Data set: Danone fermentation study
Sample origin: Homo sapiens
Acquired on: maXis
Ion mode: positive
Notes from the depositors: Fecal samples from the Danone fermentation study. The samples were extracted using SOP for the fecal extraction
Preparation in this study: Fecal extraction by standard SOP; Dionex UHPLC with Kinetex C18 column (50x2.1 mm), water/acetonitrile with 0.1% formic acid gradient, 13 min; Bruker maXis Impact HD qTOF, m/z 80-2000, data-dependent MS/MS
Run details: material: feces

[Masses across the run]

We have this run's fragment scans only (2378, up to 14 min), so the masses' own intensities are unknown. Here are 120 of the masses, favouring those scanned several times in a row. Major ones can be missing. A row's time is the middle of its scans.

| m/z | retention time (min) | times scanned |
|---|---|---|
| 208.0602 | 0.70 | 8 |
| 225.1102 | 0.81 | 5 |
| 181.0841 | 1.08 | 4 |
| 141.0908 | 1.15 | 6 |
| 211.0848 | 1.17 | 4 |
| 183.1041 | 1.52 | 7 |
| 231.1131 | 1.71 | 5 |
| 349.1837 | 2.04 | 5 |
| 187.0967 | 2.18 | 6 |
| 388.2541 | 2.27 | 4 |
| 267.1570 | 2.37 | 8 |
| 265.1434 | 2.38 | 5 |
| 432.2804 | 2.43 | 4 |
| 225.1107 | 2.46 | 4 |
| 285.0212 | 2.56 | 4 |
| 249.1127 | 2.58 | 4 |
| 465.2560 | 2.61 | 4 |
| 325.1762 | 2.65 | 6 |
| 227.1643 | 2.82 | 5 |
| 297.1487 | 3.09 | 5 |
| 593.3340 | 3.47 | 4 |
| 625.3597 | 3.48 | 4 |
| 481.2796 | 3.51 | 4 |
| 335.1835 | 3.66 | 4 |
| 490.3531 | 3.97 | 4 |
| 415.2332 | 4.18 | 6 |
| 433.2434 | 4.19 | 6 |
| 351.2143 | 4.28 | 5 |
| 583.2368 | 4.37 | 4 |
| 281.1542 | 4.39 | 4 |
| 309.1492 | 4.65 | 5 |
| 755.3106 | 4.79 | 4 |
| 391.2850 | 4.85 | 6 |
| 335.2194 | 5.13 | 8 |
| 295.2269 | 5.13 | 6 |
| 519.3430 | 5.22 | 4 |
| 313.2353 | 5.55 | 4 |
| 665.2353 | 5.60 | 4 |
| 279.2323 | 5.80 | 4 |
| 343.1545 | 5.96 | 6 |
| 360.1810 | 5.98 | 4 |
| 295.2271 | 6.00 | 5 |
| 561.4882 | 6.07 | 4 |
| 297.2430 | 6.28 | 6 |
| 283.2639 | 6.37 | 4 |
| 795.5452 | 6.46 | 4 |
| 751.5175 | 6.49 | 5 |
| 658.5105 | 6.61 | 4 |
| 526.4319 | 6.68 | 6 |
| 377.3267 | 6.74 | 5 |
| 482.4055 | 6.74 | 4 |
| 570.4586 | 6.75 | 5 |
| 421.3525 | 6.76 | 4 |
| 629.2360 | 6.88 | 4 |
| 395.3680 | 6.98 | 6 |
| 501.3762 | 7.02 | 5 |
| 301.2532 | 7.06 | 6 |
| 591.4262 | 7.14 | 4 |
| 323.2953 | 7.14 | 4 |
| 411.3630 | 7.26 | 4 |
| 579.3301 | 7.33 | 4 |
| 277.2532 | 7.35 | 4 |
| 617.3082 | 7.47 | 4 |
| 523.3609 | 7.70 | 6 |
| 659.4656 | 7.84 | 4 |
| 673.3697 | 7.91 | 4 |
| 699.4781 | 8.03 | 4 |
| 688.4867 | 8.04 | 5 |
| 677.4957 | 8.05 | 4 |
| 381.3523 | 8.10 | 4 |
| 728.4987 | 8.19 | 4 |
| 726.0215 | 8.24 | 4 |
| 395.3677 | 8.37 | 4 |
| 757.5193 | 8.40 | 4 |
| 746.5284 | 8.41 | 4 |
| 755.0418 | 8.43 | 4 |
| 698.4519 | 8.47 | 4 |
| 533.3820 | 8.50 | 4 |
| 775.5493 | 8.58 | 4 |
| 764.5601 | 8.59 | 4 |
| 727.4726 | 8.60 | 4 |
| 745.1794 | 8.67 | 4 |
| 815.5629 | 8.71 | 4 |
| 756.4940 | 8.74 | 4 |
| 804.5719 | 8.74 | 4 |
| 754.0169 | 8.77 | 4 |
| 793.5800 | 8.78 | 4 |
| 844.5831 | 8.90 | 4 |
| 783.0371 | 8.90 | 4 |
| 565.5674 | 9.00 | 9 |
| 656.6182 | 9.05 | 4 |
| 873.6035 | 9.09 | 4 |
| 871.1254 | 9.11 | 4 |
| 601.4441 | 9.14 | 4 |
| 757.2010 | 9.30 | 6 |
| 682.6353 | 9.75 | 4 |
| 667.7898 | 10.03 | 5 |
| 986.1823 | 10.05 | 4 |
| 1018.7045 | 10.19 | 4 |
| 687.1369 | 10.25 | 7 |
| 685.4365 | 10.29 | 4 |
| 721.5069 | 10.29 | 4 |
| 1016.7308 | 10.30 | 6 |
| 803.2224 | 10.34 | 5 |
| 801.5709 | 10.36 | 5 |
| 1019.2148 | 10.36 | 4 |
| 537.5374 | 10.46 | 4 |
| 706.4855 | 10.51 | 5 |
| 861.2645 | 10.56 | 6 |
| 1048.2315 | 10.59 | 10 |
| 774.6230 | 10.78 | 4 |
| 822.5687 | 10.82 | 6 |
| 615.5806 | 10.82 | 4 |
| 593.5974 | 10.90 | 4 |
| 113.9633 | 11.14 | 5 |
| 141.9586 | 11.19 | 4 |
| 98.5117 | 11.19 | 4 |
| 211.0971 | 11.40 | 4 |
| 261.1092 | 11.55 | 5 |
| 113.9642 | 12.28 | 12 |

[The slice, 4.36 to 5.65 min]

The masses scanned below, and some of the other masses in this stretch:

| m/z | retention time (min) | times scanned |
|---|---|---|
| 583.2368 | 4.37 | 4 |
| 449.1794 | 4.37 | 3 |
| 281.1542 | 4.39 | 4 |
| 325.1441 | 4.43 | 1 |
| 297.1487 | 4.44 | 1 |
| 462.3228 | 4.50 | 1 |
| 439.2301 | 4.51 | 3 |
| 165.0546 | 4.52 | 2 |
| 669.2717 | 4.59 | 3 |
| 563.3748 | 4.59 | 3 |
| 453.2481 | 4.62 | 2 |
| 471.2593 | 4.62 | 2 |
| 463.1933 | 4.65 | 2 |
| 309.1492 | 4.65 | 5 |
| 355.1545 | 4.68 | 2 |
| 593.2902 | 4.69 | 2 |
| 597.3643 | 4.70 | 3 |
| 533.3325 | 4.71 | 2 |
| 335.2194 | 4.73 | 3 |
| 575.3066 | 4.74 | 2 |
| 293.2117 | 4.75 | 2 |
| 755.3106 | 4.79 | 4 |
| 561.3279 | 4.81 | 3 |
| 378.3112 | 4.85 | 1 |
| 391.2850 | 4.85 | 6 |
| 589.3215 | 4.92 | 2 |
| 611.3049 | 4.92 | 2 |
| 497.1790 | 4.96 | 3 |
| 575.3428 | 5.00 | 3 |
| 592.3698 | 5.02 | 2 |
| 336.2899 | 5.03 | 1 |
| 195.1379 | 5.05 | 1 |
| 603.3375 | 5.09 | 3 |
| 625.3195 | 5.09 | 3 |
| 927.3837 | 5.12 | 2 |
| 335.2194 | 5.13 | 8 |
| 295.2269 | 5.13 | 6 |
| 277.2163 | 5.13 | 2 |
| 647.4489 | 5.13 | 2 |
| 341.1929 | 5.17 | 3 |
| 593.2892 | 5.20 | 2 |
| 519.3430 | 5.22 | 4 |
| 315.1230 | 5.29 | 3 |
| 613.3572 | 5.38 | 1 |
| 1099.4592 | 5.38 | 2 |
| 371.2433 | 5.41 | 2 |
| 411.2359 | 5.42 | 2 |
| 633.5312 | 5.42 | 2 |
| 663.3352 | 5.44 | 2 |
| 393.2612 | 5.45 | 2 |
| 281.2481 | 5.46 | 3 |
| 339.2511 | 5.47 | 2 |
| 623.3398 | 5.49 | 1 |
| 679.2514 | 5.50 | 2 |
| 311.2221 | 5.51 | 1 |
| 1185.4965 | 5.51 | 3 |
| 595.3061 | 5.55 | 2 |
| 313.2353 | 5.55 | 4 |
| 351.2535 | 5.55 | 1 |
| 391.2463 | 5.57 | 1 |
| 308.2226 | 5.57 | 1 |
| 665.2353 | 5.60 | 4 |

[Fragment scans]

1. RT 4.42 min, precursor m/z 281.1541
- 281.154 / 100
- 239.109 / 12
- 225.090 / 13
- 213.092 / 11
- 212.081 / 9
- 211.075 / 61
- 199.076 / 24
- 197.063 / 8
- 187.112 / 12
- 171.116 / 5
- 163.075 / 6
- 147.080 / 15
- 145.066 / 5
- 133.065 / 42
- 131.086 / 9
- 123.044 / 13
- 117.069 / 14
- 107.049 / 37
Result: Best ion formula, uncertain: C19H21O2+. Confidence 0.85.
Annotated peaks: 107.049 C7H7O+ | 117.069 C9H9+ | 123.044 C7H7O2+ | 131.086 C10H11+ | 133.065 C9H9O+ | 147.080 C10H11O+ | 163.075 C10H11O2+ | 171.116 C13H15+ | 187.112 C13H15O+ loss of C6H6O | 199.076 C13H11O2+ loss of C6H10 | 211.075 C14H11O2+ loss of C5H10 | 225.090 C15H13O2+ loss of C4H8 | 281.154 C19H21O2+ (precursor)

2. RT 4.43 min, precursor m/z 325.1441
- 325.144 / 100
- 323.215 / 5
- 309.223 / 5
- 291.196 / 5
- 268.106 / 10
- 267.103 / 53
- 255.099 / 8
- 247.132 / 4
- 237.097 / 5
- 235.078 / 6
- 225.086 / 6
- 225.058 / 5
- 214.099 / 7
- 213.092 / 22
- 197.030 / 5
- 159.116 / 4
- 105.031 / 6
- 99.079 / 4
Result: Best ion formula, uncertain: C20H21O4+.

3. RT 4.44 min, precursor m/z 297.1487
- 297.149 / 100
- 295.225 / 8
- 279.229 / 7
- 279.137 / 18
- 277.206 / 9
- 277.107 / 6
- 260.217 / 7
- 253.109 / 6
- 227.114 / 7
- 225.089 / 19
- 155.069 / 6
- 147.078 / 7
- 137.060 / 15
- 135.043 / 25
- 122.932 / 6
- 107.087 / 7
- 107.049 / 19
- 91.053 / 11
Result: Best ion formula, uncertain: C19H21O3+.

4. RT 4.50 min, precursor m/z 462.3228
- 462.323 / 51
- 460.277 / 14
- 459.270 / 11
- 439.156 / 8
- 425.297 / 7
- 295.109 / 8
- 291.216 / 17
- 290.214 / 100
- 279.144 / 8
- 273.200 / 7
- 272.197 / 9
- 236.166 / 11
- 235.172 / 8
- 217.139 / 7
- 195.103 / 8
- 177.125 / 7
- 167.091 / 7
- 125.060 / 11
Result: Best ion formula, uncertain: C27H44NO5+. This scan alone may not settle the call.

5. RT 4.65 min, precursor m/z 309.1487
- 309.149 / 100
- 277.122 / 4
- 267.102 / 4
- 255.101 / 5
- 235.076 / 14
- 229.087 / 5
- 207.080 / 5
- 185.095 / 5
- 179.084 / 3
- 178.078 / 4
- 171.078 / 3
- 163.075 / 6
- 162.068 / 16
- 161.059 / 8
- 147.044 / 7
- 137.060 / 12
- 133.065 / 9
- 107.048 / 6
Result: Best ion formula, uncertain: C20H21O3+. Confidence 0.81.
Annotated peaks: 133.065 C9H9O+ | 137.060 C8H9O2+ | 147.044 C9H7O2+ | 161.059 C10H9O2+ | 162.068 C10H10O2+• | 163.075 C10H11O2+ | 178.078 C14H10+• | 185.095 C13H13O+ | 207.080 C15H11O+ | 235.076 C16H11O2+ loss of C4H10O | 255.101 C16H15O3+ loss of C4H6 | 267.102 C17H15O3+ loss of C3H6 | 277.122 C19H17O2+ loss of CH4O | 309.149 C20H21O3+ (precursor)

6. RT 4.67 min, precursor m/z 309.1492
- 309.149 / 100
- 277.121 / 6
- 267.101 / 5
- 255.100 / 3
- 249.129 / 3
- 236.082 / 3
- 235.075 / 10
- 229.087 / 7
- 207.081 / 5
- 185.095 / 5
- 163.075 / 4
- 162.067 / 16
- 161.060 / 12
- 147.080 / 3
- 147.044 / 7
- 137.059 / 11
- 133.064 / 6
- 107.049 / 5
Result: The ion is C20H21O3+. Confidence 0.98.
Annotated peaks: 107.049 C7H7O+ | 133.064 C9H9O+ | 137.059 C8H9O2+ | 147.044 C9H7O2+ | 147.080 C10H11O+ | 161.060 C10H9O2+ | 162.067 C10H10O2+• | 163.075 C10H11O2+ | 207.081 C15H11O+ | 229.087 C14H13O3+ loss of C6H8 | 235.075 C16H11O2+ loss of C4H10O | 267.101 C17H15O3+ loss of C3H6 | 277.121 C19H17O2+ loss of CH4O | 309.149 C20H21O3+ (precursor)

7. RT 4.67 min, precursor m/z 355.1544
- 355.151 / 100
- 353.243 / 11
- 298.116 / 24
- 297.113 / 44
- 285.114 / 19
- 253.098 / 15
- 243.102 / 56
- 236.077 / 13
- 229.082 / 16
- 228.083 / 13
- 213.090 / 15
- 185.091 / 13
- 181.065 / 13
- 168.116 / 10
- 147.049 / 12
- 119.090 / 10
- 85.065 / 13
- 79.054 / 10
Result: By mass alone: 85.065 C5H9O+, 79.054 C6H7+. No confident formula. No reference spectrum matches.

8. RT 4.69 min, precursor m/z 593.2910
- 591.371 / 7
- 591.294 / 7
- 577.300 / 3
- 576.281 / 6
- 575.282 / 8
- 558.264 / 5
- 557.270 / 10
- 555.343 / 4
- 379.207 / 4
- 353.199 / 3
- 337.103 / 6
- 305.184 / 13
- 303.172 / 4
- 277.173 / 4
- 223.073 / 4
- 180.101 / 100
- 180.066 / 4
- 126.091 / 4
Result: Ion C27H40F2N8O3P+; neutral C27H39F2N8O3P, RDBE 12; structure open.

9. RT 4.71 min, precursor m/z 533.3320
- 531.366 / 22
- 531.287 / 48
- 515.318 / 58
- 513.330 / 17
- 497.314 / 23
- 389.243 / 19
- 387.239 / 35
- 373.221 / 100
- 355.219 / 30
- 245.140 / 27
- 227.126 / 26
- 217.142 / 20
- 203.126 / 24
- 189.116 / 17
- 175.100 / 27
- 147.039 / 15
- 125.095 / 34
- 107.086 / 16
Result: By mass alone: 107.086 C8H11+. No confident formula. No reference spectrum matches.

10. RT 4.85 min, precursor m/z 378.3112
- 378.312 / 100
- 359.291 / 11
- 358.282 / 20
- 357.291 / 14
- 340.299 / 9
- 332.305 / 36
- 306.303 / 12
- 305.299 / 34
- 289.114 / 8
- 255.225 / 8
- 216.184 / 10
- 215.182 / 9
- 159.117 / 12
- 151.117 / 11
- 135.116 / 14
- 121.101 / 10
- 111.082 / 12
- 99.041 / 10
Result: Best ion formula, uncertain: C22H40N3O2+.

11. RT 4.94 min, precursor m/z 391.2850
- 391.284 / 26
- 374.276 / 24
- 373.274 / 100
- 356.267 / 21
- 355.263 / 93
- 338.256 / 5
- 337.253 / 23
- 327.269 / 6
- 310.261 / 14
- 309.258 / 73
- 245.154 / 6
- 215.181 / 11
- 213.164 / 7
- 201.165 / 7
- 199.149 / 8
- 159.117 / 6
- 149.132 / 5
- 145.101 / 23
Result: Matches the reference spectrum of 12-Ketolithocholic acid. Formula C24H38O4, ion [M+H]+, structure C1(O)CCC2(C)C(CCC3C2CC(=O)C2(C)C(C(C)CCC(=O)O)CCC32)C1. (Lipids and lipid-like molecules / Steroids and steroid derivatives).
Annotated peaks: 145.101 C11H13+ | 149.132 C11H17+ | 213.164 C16H21+ | 309.258 C23H33+ | 327.269 C23H35O+ loss of CH2O2 + H2O | 337.253 C24H33O+ loss of 3 H2O | 355.263 C24H35O2+ loss of 2 H2O | 373.274 C24H37O3+ loss of H2O | 391.284 C24H39O4+ (precursor)

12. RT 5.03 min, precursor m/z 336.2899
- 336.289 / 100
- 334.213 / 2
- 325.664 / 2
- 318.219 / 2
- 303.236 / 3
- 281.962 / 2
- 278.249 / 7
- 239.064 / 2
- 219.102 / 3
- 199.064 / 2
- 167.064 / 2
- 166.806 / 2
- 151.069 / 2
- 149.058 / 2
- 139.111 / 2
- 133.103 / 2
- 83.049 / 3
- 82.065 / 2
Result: The ion is C21H38NO2+.

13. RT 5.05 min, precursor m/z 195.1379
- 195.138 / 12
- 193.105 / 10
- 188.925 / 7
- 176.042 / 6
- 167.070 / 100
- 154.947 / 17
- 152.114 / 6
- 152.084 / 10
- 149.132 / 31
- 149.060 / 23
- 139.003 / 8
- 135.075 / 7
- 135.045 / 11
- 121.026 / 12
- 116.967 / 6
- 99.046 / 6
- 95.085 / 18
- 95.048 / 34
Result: Best ion formula, uncertain: C12H19O2+. Some main peaks are unassigned, so the spectrum may be mixed.

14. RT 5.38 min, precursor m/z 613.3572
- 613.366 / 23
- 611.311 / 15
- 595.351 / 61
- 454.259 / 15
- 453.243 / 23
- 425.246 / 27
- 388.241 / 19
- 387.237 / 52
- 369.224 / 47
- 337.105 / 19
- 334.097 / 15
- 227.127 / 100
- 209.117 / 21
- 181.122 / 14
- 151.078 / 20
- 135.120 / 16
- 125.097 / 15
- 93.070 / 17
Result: By mass alone: 125.097 C8H13O+, 93.070 C7H9+. No confident formula. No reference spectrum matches.

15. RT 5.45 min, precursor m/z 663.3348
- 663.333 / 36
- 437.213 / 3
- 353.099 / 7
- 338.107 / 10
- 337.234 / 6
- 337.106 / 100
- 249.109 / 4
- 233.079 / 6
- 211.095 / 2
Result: Candidate ion formulas, none certain: C33H52NaO12+ 0.51. Top candidate: [M+Na]+ of C33H52O12. Under C33H52NaO12+: assigned product ions: 337.234 C18H34NaO4+, 249.109 C12H18NaO4+, 233.079 C11H14NaO4+. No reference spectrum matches.

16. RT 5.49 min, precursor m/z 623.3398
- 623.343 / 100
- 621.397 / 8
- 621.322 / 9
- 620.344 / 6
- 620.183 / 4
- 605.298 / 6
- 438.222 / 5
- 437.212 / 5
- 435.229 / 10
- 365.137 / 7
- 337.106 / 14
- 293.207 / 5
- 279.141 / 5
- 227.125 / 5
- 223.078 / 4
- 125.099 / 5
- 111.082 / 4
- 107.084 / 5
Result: Best ion formula, uncertain: C31H52NaO11+. This spectrum alone may not be enough to confirm it.

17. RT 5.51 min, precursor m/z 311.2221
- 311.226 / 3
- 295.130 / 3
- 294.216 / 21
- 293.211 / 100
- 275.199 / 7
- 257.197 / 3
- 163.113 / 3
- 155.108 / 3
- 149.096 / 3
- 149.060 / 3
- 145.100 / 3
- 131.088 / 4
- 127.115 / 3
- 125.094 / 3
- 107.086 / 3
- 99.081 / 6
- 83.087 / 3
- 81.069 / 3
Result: Ion C18H31O4+, likely [M+H]+ of C18H30O4; structure open. Confidence 0.83.
Annotated peaks: 99.081 C6H11O+ | 275.199 C18H27O2+ loss of 2 H2O | 293.211 C18H29O3+ loss of H2O
Structure candidates for C18H30O4 [M+H]+, most likely first: 0.19 Plymuthipyranone B, CCCCCCCCCC1CC(=O)C(=C(O)CCC)C(=O)O1 | 0.08 3-(1-hydroxyoctylidene)-6-pentyloxane-2,4-dione, CCCCCCCC(O)=C1C(=O)CC(CCCCC)OC1=O | 0.06 3-(1-hydroxydecylidene)-6-propyloxane-2,4-dione, CCCCCCCCCC(O)=C1C(=O)CC(CCC)OC1=O | 0.67 something else

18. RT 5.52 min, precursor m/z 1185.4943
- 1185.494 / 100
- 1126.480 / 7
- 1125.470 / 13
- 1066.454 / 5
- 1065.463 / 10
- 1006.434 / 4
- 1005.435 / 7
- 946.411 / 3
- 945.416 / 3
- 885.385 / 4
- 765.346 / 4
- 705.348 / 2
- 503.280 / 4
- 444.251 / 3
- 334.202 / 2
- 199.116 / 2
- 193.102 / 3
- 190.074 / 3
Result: Mass differences fit C2H4O2 to 1125.470. No confident formula. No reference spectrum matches.

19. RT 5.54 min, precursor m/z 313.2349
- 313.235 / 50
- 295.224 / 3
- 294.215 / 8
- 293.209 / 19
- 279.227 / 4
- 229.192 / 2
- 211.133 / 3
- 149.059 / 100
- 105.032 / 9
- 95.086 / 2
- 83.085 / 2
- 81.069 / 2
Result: The ion is C16H34NaO4+. This ion alone may not settle the call.

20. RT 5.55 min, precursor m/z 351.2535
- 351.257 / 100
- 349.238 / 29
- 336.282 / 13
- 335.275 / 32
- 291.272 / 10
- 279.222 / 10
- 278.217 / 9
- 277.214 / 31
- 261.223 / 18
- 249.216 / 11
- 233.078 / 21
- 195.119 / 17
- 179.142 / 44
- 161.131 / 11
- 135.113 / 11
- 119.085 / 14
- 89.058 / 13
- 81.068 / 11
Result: By mass alone: 135.113 C5H15N2O2+, 119.085 C9H11+. No confident formula. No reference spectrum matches.

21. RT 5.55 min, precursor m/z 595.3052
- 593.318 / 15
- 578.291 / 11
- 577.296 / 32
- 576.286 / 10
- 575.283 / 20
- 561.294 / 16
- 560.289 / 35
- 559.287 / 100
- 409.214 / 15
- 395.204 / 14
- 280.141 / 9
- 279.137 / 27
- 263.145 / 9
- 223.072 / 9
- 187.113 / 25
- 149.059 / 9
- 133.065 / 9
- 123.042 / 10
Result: Best ion formula, uncertain: C38H43O6+. This scan alone may not settle the call.

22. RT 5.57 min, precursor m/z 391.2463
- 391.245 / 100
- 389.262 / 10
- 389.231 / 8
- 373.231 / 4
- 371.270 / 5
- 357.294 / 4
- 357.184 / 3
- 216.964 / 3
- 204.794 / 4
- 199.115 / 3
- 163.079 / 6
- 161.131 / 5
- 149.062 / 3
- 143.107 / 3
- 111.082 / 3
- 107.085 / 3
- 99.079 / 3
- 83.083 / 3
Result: By mass alone: 143.107 C8H15O2+. No confident formula. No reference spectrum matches.

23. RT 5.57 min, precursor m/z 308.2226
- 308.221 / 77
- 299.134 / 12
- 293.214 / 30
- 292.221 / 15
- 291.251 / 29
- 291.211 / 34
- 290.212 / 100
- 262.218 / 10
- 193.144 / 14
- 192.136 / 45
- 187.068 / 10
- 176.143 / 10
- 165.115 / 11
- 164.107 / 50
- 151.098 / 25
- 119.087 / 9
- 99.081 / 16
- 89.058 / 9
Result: Ion C18H30NO3+, likely [M+H]+ of C18H29NO3; structure open. Confidence 0.80.
Annotated peaks: 99.081 C6H11O+ | 151.098 C9H13NO+• | 164.107 C10H14NO+ | 165.115 C10H15NO+• | 176.143 C12H18N+ | 290.212 C18H28NO2+ loss of H2O | 308.221 C18H30NO3+ (precursor)
Structure candidates for C18H29NO3 [M+H]+, most likely first: 0.21 O=C(O)CC1(CN2CC3(CCCCC3)CC2=O)CCCCC1 | 0.79 something else

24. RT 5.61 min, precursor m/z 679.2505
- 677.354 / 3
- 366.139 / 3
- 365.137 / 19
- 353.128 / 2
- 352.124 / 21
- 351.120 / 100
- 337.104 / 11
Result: Best ion formula, uncertain: C38H40NaO10+. Confidence 0.60.
Annotated peaks: 337.104 C18H18NaO5+ | 351.120 C19H20NaO5+

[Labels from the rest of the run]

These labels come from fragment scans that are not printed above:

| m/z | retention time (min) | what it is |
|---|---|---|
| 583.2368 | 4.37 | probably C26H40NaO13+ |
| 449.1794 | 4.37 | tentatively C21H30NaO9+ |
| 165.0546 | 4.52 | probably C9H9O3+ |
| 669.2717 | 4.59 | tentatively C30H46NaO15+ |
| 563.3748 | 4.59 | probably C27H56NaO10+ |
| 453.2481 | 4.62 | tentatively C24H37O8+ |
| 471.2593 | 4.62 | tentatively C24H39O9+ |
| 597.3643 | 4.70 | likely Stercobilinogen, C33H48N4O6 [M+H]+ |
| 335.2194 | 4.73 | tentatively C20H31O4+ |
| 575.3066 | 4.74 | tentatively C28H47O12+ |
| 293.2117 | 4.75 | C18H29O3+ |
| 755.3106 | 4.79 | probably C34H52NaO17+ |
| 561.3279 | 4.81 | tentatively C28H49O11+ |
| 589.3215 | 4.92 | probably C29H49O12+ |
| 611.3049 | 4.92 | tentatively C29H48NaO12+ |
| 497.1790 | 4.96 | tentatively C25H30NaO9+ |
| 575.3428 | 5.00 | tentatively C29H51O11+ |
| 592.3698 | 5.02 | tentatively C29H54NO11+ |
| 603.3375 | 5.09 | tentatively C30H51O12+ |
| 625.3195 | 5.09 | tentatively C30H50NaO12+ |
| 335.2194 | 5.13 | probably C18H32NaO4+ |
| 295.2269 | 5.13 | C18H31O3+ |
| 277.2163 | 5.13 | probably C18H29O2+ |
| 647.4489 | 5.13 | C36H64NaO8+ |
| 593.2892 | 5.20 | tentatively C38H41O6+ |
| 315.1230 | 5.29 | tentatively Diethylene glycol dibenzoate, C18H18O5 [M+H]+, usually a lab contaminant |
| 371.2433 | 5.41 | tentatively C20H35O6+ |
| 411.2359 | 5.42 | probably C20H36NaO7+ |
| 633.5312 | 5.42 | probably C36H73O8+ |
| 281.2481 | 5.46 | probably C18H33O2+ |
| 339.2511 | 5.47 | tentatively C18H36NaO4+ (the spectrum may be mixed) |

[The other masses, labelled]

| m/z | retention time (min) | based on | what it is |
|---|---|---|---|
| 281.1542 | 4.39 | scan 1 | tentatively C19H21O2+ |
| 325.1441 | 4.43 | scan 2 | tentatively C20H21O4+ |
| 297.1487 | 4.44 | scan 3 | tentatively C19H21O3+ |
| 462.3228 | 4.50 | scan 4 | tentatively C27H44NO5+ |
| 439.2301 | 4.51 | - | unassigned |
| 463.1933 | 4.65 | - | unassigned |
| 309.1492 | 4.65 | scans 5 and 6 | tentatively C20H21O3+ |
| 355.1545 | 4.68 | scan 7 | unassigned |
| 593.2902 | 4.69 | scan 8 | C27H40F2N8O3P+ |
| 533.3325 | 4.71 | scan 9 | unassigned |
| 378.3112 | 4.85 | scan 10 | tentatively C22H40N3O2+ |
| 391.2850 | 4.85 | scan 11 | putatively 12-Ketolithocholic acid, C24H38O4 [M+H]+ |
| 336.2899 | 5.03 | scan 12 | probably C21H38NO2+ |
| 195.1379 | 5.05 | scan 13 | tentatively C12H19O2+ (the spectrum may be mixed) |
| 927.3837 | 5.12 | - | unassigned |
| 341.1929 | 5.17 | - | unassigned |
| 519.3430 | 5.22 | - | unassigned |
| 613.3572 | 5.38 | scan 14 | unassigned |
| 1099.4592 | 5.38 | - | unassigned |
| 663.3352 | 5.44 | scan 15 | unassigned |
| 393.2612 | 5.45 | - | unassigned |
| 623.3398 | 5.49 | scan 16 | tentatively C31H52NaO11+ |
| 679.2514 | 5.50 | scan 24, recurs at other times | tentatively C38H40NaO10+ (perhaps background, or a peak's tail) |
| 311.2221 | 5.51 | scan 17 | probably C18H30O4 [M+H]+ |
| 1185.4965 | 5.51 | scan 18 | unassigned |
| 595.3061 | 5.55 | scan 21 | tentatively C38H43O6+ |
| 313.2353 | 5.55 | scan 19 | probably C16H34NaO4+ |
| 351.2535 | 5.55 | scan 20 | unassigned |
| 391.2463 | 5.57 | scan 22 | unassigned |
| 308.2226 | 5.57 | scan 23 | probably C18H29NO3 [M+H]+ |
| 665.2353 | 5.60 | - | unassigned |